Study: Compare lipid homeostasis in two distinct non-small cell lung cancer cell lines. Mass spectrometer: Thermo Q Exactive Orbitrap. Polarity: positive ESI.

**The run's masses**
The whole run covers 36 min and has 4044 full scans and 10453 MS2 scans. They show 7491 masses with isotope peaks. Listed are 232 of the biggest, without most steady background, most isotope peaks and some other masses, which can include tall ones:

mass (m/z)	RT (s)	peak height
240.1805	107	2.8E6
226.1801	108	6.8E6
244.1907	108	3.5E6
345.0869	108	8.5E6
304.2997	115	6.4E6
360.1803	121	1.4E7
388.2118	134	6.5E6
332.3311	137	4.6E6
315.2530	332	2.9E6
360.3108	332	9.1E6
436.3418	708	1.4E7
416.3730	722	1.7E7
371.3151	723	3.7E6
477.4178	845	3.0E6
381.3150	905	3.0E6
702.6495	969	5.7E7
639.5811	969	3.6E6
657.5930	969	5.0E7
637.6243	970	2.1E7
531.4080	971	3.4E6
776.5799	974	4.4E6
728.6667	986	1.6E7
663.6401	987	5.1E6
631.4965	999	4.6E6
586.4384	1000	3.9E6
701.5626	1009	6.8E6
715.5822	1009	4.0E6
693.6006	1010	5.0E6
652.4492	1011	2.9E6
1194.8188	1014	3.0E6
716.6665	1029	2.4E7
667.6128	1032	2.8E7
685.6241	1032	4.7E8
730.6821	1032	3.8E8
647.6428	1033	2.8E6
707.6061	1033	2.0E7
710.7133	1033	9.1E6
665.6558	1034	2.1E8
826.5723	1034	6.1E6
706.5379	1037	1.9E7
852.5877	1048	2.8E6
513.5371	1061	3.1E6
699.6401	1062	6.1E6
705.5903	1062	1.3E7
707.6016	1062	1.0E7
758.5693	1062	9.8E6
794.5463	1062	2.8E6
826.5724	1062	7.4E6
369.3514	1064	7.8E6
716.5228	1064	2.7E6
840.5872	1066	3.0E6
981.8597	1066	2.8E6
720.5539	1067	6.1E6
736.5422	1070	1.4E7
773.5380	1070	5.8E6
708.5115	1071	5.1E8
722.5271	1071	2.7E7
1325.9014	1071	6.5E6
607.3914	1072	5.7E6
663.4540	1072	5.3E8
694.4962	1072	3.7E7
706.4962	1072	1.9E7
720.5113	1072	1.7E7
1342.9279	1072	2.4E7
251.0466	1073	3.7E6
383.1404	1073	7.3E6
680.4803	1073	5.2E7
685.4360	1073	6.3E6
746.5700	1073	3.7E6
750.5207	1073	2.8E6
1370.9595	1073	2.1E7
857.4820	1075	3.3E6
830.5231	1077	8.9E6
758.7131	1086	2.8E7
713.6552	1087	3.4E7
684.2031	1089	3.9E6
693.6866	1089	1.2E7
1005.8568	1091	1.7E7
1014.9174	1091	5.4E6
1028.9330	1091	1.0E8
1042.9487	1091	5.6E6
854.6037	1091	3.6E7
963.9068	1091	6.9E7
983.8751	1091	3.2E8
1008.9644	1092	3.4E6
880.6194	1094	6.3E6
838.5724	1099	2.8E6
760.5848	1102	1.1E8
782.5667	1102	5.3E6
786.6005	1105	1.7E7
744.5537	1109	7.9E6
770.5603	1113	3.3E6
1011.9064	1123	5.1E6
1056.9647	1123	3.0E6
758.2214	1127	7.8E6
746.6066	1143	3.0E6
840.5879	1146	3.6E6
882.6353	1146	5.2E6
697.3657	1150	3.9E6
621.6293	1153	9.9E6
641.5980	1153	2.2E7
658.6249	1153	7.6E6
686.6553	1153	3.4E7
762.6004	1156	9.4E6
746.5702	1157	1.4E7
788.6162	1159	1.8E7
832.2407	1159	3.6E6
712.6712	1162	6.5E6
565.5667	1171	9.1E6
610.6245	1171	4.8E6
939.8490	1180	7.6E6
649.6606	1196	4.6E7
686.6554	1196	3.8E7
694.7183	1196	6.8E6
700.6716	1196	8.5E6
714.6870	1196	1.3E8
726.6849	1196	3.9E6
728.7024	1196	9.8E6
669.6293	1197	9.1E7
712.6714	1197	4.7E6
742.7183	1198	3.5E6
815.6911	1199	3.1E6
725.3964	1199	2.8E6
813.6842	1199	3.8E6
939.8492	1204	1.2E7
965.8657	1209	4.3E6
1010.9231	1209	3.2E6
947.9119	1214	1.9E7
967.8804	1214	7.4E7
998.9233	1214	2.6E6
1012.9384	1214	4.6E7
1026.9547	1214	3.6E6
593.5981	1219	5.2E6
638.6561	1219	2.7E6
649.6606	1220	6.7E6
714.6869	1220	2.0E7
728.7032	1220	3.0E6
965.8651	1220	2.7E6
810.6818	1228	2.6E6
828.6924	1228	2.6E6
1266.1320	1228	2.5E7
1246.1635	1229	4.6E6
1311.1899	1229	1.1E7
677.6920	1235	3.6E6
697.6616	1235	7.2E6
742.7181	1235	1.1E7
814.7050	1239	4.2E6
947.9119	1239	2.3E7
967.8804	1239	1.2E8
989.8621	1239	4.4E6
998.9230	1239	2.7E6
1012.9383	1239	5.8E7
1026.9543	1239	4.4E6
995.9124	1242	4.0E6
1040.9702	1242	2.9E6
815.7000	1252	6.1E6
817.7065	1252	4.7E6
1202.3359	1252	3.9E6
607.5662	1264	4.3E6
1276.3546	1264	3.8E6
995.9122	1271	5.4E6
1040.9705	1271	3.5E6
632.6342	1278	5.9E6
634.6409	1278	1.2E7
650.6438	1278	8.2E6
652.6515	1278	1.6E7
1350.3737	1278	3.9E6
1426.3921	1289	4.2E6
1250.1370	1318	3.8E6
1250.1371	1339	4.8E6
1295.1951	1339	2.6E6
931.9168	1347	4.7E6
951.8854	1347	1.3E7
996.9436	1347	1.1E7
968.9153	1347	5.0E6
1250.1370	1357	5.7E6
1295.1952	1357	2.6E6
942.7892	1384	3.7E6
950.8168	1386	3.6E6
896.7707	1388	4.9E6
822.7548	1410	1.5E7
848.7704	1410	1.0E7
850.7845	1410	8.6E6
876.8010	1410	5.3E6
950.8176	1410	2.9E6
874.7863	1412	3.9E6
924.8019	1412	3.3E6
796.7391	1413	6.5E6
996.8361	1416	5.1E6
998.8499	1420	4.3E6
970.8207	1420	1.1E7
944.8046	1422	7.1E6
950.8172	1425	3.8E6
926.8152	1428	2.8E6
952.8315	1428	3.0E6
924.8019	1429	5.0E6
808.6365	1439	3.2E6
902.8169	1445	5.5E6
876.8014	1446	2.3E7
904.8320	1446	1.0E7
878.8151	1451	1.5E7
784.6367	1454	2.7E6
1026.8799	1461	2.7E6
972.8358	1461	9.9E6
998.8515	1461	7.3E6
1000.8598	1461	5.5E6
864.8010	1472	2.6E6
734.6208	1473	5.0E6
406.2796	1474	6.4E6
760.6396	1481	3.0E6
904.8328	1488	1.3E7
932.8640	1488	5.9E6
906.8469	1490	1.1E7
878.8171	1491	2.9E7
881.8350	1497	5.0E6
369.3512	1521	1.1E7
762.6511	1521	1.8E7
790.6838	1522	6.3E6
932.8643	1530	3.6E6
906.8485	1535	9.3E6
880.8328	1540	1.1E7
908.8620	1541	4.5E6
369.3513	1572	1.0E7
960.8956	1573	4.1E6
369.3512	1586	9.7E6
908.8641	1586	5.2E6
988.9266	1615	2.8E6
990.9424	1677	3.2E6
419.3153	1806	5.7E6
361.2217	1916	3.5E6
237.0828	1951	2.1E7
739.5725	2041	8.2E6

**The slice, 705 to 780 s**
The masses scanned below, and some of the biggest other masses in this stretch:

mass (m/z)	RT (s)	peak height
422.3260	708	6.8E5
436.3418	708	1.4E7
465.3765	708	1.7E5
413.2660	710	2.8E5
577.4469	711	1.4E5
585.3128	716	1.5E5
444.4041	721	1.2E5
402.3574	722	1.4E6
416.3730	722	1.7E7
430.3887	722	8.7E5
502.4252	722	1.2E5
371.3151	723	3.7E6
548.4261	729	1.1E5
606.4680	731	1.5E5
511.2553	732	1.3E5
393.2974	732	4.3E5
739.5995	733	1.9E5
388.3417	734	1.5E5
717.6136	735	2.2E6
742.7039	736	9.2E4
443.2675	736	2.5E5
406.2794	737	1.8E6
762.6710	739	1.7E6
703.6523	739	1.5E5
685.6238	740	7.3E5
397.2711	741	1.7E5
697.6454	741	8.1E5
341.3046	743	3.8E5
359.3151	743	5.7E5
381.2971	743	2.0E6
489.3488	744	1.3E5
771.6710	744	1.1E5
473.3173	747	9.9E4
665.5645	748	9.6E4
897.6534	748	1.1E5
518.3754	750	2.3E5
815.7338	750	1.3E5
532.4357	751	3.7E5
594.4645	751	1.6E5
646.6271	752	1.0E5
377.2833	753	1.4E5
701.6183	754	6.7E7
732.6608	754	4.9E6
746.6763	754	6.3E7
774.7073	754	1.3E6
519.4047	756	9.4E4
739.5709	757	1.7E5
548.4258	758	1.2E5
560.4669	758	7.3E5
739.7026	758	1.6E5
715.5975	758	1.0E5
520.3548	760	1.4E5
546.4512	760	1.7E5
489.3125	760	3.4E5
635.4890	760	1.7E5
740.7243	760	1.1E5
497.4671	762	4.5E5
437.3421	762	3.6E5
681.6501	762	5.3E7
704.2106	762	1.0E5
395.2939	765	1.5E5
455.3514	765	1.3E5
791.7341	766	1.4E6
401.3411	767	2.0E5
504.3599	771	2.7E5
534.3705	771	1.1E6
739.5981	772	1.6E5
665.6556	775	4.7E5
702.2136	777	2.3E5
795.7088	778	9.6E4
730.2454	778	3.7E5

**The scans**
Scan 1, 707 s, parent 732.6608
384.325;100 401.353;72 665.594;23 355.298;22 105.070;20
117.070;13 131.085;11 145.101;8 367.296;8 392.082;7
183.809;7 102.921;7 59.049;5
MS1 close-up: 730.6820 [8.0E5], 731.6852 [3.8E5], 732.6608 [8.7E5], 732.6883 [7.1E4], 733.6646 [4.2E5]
Formula candidates: C45H86N3O4+ 0.58. Assuming C45H86N3O4+: fragments: 401.353 C26H45N2O+, 384.325 C26H42NO+.

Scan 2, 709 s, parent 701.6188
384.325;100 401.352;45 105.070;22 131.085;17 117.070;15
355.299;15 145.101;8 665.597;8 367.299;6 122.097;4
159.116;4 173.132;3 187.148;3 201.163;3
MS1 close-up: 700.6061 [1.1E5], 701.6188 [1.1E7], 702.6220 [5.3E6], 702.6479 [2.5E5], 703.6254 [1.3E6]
[M+H]+ of C44H80N2O4; a weak lead is CCCCCCC(O)CCCCCCCCCCC(=O)NCc1cccc(CNC(=O)CCCCCCCCCCC(O)CCCCCC)c1 or something close to it. (p = 0.54) Class: Fatty Acyls.

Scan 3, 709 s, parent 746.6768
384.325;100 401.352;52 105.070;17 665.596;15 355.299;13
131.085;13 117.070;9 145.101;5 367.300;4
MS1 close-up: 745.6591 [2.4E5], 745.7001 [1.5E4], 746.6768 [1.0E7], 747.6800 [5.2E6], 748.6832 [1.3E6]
Small ions: 131.085 C10H11+, 117.070 C9H9+, 105.070 C8H9+. Formula candidates: C46H88N3O4+ 0.43.

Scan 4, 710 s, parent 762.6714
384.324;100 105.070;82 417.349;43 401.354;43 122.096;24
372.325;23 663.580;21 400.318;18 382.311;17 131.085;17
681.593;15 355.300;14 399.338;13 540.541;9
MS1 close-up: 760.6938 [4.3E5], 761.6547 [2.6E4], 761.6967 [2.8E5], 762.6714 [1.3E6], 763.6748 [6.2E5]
Small ions: 131.085 C10H11+, 122.096 C8H12N+, 105.070 C8H9+.

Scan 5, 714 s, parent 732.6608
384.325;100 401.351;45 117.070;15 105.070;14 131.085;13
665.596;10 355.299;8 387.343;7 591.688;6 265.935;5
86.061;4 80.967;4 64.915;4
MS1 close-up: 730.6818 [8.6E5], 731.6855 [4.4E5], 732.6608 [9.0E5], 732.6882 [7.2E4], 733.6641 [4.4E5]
Small ions: 131.085 C10H11+, 117.070 C9H9+, 105.070 C8H9+. Formula candidates: C45H86N3O4+ 0.58.

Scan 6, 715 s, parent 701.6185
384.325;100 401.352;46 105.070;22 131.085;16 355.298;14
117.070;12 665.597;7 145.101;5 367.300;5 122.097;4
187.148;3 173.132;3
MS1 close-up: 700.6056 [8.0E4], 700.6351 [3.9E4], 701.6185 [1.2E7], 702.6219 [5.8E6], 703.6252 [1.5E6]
[M+H]+ of C44H80N2O4; a weak lead is CCCCCCC(O)CCCCCCCCCCC(=O)NCc1cccc(CNC(=O)CCCCCCCCCCC(O)CCCCCC)c1 or something close to it. (p = 0.54) Class: Fatty Acyls.

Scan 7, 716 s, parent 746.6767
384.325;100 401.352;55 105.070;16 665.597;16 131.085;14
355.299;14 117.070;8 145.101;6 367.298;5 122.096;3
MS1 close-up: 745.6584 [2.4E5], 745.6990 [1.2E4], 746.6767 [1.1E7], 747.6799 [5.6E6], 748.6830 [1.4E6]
Small ions: 145.101 C11H13+, 131.085 C10H11+, 117.070 C9H9+, 105.070 C8H9+. Formula candidates: C46H88N3O4+ 0.43.

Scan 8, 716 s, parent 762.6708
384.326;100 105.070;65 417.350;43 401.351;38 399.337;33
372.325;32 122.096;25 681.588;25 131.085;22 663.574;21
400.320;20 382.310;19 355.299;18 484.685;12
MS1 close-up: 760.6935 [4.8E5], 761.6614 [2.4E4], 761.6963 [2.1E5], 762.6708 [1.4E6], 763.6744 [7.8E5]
Small ions: 131.085 C10H11+, 122.096 C8H12N+, 105.070 C8H9+.

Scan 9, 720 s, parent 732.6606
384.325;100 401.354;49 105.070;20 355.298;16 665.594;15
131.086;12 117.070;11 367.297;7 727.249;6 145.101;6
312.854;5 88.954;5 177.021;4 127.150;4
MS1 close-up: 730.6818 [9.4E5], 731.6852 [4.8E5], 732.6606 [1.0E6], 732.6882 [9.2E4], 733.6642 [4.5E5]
Small ions: 145.101 C11H13+, 131.086 C10H11+, 117.070 C9H9+, 105.070 C8H9+. Formula candidates: C45H86N3O4+ 0.52.

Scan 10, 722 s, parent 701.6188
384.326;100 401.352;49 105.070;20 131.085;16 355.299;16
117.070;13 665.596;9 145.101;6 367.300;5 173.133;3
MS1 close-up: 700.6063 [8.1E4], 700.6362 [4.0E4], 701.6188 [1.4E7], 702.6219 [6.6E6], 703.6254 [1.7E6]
Assigned ions: 401.352 C26H45N2O+, 384.326 C26H42NO+, 131.085 C10H11+, 105.070 C8H9+. [M+H]+ of C44H80N2O4; a weak lead is CCCCCCC(O)CCCCCCCCCCC(=O)NCc1cccc(CNC(=O)CCCCCCCCCCC(O)CCCCCC)c1 or something close to it. (p = 0.54) Class: Fatty Acyls.

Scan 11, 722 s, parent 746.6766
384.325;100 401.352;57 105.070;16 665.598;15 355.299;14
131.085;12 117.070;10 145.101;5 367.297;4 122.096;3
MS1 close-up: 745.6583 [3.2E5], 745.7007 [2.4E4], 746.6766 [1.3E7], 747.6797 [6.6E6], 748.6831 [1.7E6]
Small ions: 145.101 C11H13+, 131.085 C10H11+, 117.070 C9H9+, 105.070 C8H9+. Formula candidates: C46H88N3O4+ 0.36.

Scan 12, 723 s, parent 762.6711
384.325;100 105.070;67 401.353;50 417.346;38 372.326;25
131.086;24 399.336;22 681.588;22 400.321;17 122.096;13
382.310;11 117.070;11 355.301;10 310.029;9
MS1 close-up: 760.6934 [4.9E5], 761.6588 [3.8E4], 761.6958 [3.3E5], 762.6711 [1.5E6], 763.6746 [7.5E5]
Small ions: 131.086 C10H11+, 122.096 C8H12N+, 117.070 C9H9+, 105.070 C8H9+.

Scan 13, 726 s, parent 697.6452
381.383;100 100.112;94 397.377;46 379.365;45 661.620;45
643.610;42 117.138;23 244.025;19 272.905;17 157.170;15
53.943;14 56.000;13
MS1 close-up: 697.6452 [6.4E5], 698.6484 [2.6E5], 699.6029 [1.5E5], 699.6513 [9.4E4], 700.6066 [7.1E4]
C42H85N2O5+; most likely C42H84N2O5 as [M+H]+. No structure assigned. (p = 0.79). Class: Fatty Acyls.
Structure candidates for C42H84N2O5 [M+H]+, most likely first:
  CCCCCCC(O)CCCCCCCCCCC(=O)NCCCCCCNC(=O)CCCCCCCCCCC(O)CCCCCCO (in silico), p=0.16
  not listed, p=0.84

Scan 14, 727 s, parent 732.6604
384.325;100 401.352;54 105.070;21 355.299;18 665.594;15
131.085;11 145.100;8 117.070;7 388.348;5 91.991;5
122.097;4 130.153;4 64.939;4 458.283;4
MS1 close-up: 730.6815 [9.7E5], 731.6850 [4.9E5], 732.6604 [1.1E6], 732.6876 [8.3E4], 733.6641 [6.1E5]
Small ions: 145.100 C11H13+, 131.085 C10H11+, 117.070 C9H9+, 105.070 C8H9+.

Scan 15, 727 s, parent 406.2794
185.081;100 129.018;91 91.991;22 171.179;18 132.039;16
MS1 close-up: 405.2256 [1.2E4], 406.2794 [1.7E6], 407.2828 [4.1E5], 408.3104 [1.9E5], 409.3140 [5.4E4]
C20H40NO7+; most likely C20H36O7 as [M+NH4]+. No structure assigned. (p = 0.93). Class: Carboxylic acids and derivatives. This scan alone may not settle the call.
Structure candidates for C20H36O7 [M+NH4]+, most likely first:
  CCCCCCOC(=O)C(O)(CC(=O)OCCCC)CC(=O)OCCCC, p=0.25
  CCCCCCOC(=O)CC(O)(CC(=O)OCCCC)C(=O)OCCCC (in silico), p=0.13
  tributyl 2-ethoxypropane-1,2,3-tricarboxylate, CCCCOC(=O)CC(CC(=O)OCCCC)(OCC)C(=O)OCCCC, p=0.03
  not listed, p=0.59

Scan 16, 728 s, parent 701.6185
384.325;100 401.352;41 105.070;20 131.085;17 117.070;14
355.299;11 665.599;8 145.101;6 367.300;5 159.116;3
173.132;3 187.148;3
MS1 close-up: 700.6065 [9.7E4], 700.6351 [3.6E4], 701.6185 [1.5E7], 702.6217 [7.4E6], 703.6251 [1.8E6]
[M+H]+ of C44H80N2O4; a weak lead is CCCCCCC(O)CCCCCCCCCCC(=O)NCc1cccc(CNC(=O)CCCCCCCCCCC(O)CCCCCC)c1 or something close to it. (p = 0.54) Class: Fatty Acyls.

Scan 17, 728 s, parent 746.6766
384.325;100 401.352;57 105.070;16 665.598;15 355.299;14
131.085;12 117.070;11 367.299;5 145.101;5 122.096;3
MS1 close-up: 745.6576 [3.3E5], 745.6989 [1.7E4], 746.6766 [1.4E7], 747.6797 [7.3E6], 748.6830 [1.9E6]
Small ions: 131.085 C10H11+, 117.070 C9H9+, 105.070 C8H9+. Formula candidates: C46H88N3O4+ 0.42.

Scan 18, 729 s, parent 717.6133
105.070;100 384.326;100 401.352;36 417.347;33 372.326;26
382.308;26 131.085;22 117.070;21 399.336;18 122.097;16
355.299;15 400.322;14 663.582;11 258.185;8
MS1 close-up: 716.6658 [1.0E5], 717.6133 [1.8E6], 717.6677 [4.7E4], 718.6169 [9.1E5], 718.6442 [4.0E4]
Losses from the precursor: 3 H2O to 663.582. Formula candidates: C44H81N2O5+ 0.70. Assuming C44H81N2O5+: assigned product ions: 384.326 C26H42NO+, 105.070 C8H9+.

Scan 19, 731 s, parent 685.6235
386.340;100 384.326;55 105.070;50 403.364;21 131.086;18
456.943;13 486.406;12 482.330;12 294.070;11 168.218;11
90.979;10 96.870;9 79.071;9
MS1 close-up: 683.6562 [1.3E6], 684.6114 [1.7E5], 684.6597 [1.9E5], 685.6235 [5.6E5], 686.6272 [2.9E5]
C44H81N2O3+; most likely C44H77NO3 as [M+NH4]+. No structure assigned. This scan alone may not settle the call. (p = 0.71)

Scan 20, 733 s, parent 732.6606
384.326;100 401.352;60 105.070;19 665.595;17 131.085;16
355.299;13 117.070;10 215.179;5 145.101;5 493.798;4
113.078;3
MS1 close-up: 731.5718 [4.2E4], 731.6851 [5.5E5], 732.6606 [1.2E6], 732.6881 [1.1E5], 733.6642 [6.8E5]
Small ions: 131.085 C10H11+, 117.070 C9H9+, 105.070 C8H9+. Formula candidates: C45H86N3O4+ 0.37.

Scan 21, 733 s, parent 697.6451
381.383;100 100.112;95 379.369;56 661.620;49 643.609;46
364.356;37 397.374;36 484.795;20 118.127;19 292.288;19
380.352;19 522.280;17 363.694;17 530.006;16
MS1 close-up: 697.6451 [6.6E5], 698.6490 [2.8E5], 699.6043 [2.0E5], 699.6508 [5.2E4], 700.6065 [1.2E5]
C42H85N2O5+; most likely C42H84N2O5 as [M+H]+. No structure assigned. (p = 0.78). Class: Fatty Acyls.
Structure candidates for C42H84N2O5 [M+H]+, most likely first:
  CCCCCCC(O)CCCCCCCCCCC(=O)NCCCCCCNC(=O)CCCCCCCCCCC(O)CCCCCCO (in silico), p=0.16
  not listed, p=0.84

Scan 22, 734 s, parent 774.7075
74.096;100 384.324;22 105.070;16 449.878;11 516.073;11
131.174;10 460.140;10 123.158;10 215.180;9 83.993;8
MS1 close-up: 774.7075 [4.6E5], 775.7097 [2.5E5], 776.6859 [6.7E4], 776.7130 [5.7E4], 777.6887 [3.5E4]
Small ions: 105.070 C8H9+, 74.096 C4H12N+.

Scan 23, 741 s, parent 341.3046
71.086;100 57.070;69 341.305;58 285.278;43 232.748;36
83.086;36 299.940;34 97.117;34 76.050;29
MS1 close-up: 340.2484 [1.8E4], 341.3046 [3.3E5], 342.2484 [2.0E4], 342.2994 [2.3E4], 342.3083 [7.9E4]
Ion formula C21H41O3+; adduct and structure open. (p = 0.97)

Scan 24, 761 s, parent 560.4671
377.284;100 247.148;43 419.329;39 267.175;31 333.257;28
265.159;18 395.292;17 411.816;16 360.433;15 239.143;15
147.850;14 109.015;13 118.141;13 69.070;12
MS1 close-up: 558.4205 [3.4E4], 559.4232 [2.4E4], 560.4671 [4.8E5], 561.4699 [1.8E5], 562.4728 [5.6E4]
Small ions: 69.070 C5H9+. Formula candidates: C35H62NO4+ 0.39.

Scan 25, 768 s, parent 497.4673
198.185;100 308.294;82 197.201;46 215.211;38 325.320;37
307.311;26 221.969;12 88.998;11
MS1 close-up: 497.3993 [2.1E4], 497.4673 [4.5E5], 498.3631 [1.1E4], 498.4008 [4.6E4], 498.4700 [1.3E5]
C30H61N2O3+; most likely C30H60N2O3 as [M+H]+. No structure assigned. (p = 0.98). Class: Fatty Acyls.
Structure candidates for C30H60N2O3 [M+H]+, most likely first:
  N-[2-(decanoylamino)ethyl]-12-hydroxyoctadecanamide, CCCCCCCCCC(=O)NCCNC(=O)CCCCCCCCCCC(O)CCCCCC, p=0.48
  not listed, p=0.52

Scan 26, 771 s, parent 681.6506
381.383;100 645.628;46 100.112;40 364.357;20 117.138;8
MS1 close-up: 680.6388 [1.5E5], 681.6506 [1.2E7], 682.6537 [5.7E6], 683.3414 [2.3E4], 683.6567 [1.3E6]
Assigned product ions: 645.628 C42H81N2O2+, 381.383 C24H49N2O+, 364.357 C24H46NO+, 117.138 C6H17N2+, 100.112 C6H14N+. Ion formula C42H85N2O4+; adduct and structure open. (p = 1.00) Class: Fatty Acyls.

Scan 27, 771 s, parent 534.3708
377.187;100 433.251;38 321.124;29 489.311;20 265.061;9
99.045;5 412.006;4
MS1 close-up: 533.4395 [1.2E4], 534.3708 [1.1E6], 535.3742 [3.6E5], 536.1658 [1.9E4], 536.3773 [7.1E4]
Formula candidates: C31H53NO4P+ 0.75. Top candidate: [M+H]+ of C31H52NO4P. Assuming C31H53NO4P+: fragments: 489.311 C29H46O4P+, 433.251 C25H38O4P+, 377.187 C21H30O4P+, 321.124 C17H22O4P+, 265.061 C13H14O4P+.

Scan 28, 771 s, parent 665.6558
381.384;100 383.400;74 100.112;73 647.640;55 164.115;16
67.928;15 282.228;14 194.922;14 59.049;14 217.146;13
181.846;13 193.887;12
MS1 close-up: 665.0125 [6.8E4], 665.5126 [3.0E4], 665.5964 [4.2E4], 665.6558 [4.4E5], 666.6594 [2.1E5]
C42H85N2O3+; most likely C42H84N2O3 as [M+H]+. No structure assigned. (p = 0.94). Class: Fatty Acyls.
Structure candidates for C42H84N2O3 [M+H]+, most likely first:
  CCCCCCCCCCCCCCCCCC(=O)NCCCCCCNC(=O)CCCCCCCCCCC(O)CCCCCC (in silico), p=0.18
  CCCCCCCCCCCCCCCCCC(=O)NCCCCCCNC(=O)CC(O)CCCCCCCCCCCCCCC (in silico), p=0.03
  not listed, p=0.79

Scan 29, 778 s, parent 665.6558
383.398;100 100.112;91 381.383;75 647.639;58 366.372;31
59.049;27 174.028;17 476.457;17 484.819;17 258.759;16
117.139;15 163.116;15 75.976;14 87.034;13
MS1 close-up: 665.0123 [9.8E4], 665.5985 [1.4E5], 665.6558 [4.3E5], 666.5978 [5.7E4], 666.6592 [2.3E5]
C42H85N2O3+; most likely C42H84N2O3 as [M+H]+. No structure assigned. (p = 0.95). Class: Fatty Acyls.
Structure candidates for C42H84N2O3 [M+H]+, most likely first:
  CCCCCCCCCCCCCCCCCC(=O)NCCCCCCNC(=O)CCCCCCCCCCC(O)CCCCCC (in silico), p=0.18
  CCCCCCCCCCCCCCCCCC(=O)NCCCCCCNC(=O)CC(O)CCCCCCCCCCCCCCC (in silico), p=0.03
  not listed, p=0.79

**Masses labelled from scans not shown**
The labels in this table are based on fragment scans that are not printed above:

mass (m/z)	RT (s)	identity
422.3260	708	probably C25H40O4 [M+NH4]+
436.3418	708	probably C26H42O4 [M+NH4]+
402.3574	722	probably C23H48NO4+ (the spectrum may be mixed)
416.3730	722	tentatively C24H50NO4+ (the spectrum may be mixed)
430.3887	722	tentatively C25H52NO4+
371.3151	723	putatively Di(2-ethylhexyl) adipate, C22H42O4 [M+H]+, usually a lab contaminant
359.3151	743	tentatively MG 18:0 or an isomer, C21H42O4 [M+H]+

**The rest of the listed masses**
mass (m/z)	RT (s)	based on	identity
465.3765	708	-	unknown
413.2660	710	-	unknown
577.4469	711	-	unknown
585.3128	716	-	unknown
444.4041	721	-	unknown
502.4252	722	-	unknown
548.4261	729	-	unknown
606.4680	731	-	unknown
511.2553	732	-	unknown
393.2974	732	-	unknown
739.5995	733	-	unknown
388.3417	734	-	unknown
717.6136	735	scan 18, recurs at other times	unknown (perhaps background, or a peak's tail)
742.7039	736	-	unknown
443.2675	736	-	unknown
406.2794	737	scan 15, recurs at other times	probably C20H36O7 [M+NH4]+ (perhaps background, or a peak's tail)
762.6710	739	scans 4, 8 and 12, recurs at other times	unknown (perhaps background, or a peak's tail)
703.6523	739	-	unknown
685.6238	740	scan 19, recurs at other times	probably C44H77NO3 [M+NH4]+ (perhaps background, or a peak's tail)
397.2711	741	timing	probably [M+K]+ of the molecule that gives 359.3151 (tentatively MG 18:0 or an isomer)
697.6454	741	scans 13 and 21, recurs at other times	probably C42H84N2O5 [M+H]+ (perhaps background, or a peak's tail)
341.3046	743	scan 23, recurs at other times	C21H41O3+ (perhaps background, or a peak's tail)
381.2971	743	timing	probably [M+Na]+ of the molecule that gives 359.3151 (tentatively MG 18:0 or an isomer)
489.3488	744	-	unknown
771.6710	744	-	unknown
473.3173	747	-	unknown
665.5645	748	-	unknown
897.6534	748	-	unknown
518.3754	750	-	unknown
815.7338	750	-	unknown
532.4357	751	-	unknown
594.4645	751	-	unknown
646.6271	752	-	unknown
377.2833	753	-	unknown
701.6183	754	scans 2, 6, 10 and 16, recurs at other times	tentatively CCCCCCC(O)CCCCCCCCCCC(=O)NCc1cccc(CNC(=O)CCCCCCCCCCC(O)CCCCCC)c1 or an isomer, C44H80N2O4 [M+H]+, usually a lab contaminant (perhaps background, or a peak's tail)
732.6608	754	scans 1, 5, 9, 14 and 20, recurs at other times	unknown (perhaps background, or a peak's tail)
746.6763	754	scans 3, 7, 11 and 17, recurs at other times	unknown (perhaps background, or a peak's tail)
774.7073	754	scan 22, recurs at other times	unknown (perhaps background, or a peak's tail)
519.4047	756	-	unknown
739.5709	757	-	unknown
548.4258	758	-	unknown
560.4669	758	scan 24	unknown
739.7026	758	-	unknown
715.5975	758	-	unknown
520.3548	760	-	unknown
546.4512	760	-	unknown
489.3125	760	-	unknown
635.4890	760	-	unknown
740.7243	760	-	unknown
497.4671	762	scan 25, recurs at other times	probably C30H60N2O3 [M+H]+ (perhaps background, or a peak's tail)
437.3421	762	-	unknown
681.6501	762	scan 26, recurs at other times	C42H85N2O4+ (perhaps background, or a peak's tail)
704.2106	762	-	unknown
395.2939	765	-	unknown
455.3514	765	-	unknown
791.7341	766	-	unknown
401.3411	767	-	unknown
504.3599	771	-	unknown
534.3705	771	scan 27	unknown
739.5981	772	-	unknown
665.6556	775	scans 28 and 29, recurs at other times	probably C42H84N2O3 [M+H]+ (perhaps background, or a peak's tail)
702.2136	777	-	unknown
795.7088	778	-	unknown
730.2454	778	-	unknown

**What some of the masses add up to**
- At 743 s, 3 masses probably come from one molecule, tentatively MG 18:0 or an isomer (C21H42O4): 359.3151 [M+H]+, 381.2971 [M+Na]+ and 397.2711 [M+K]+.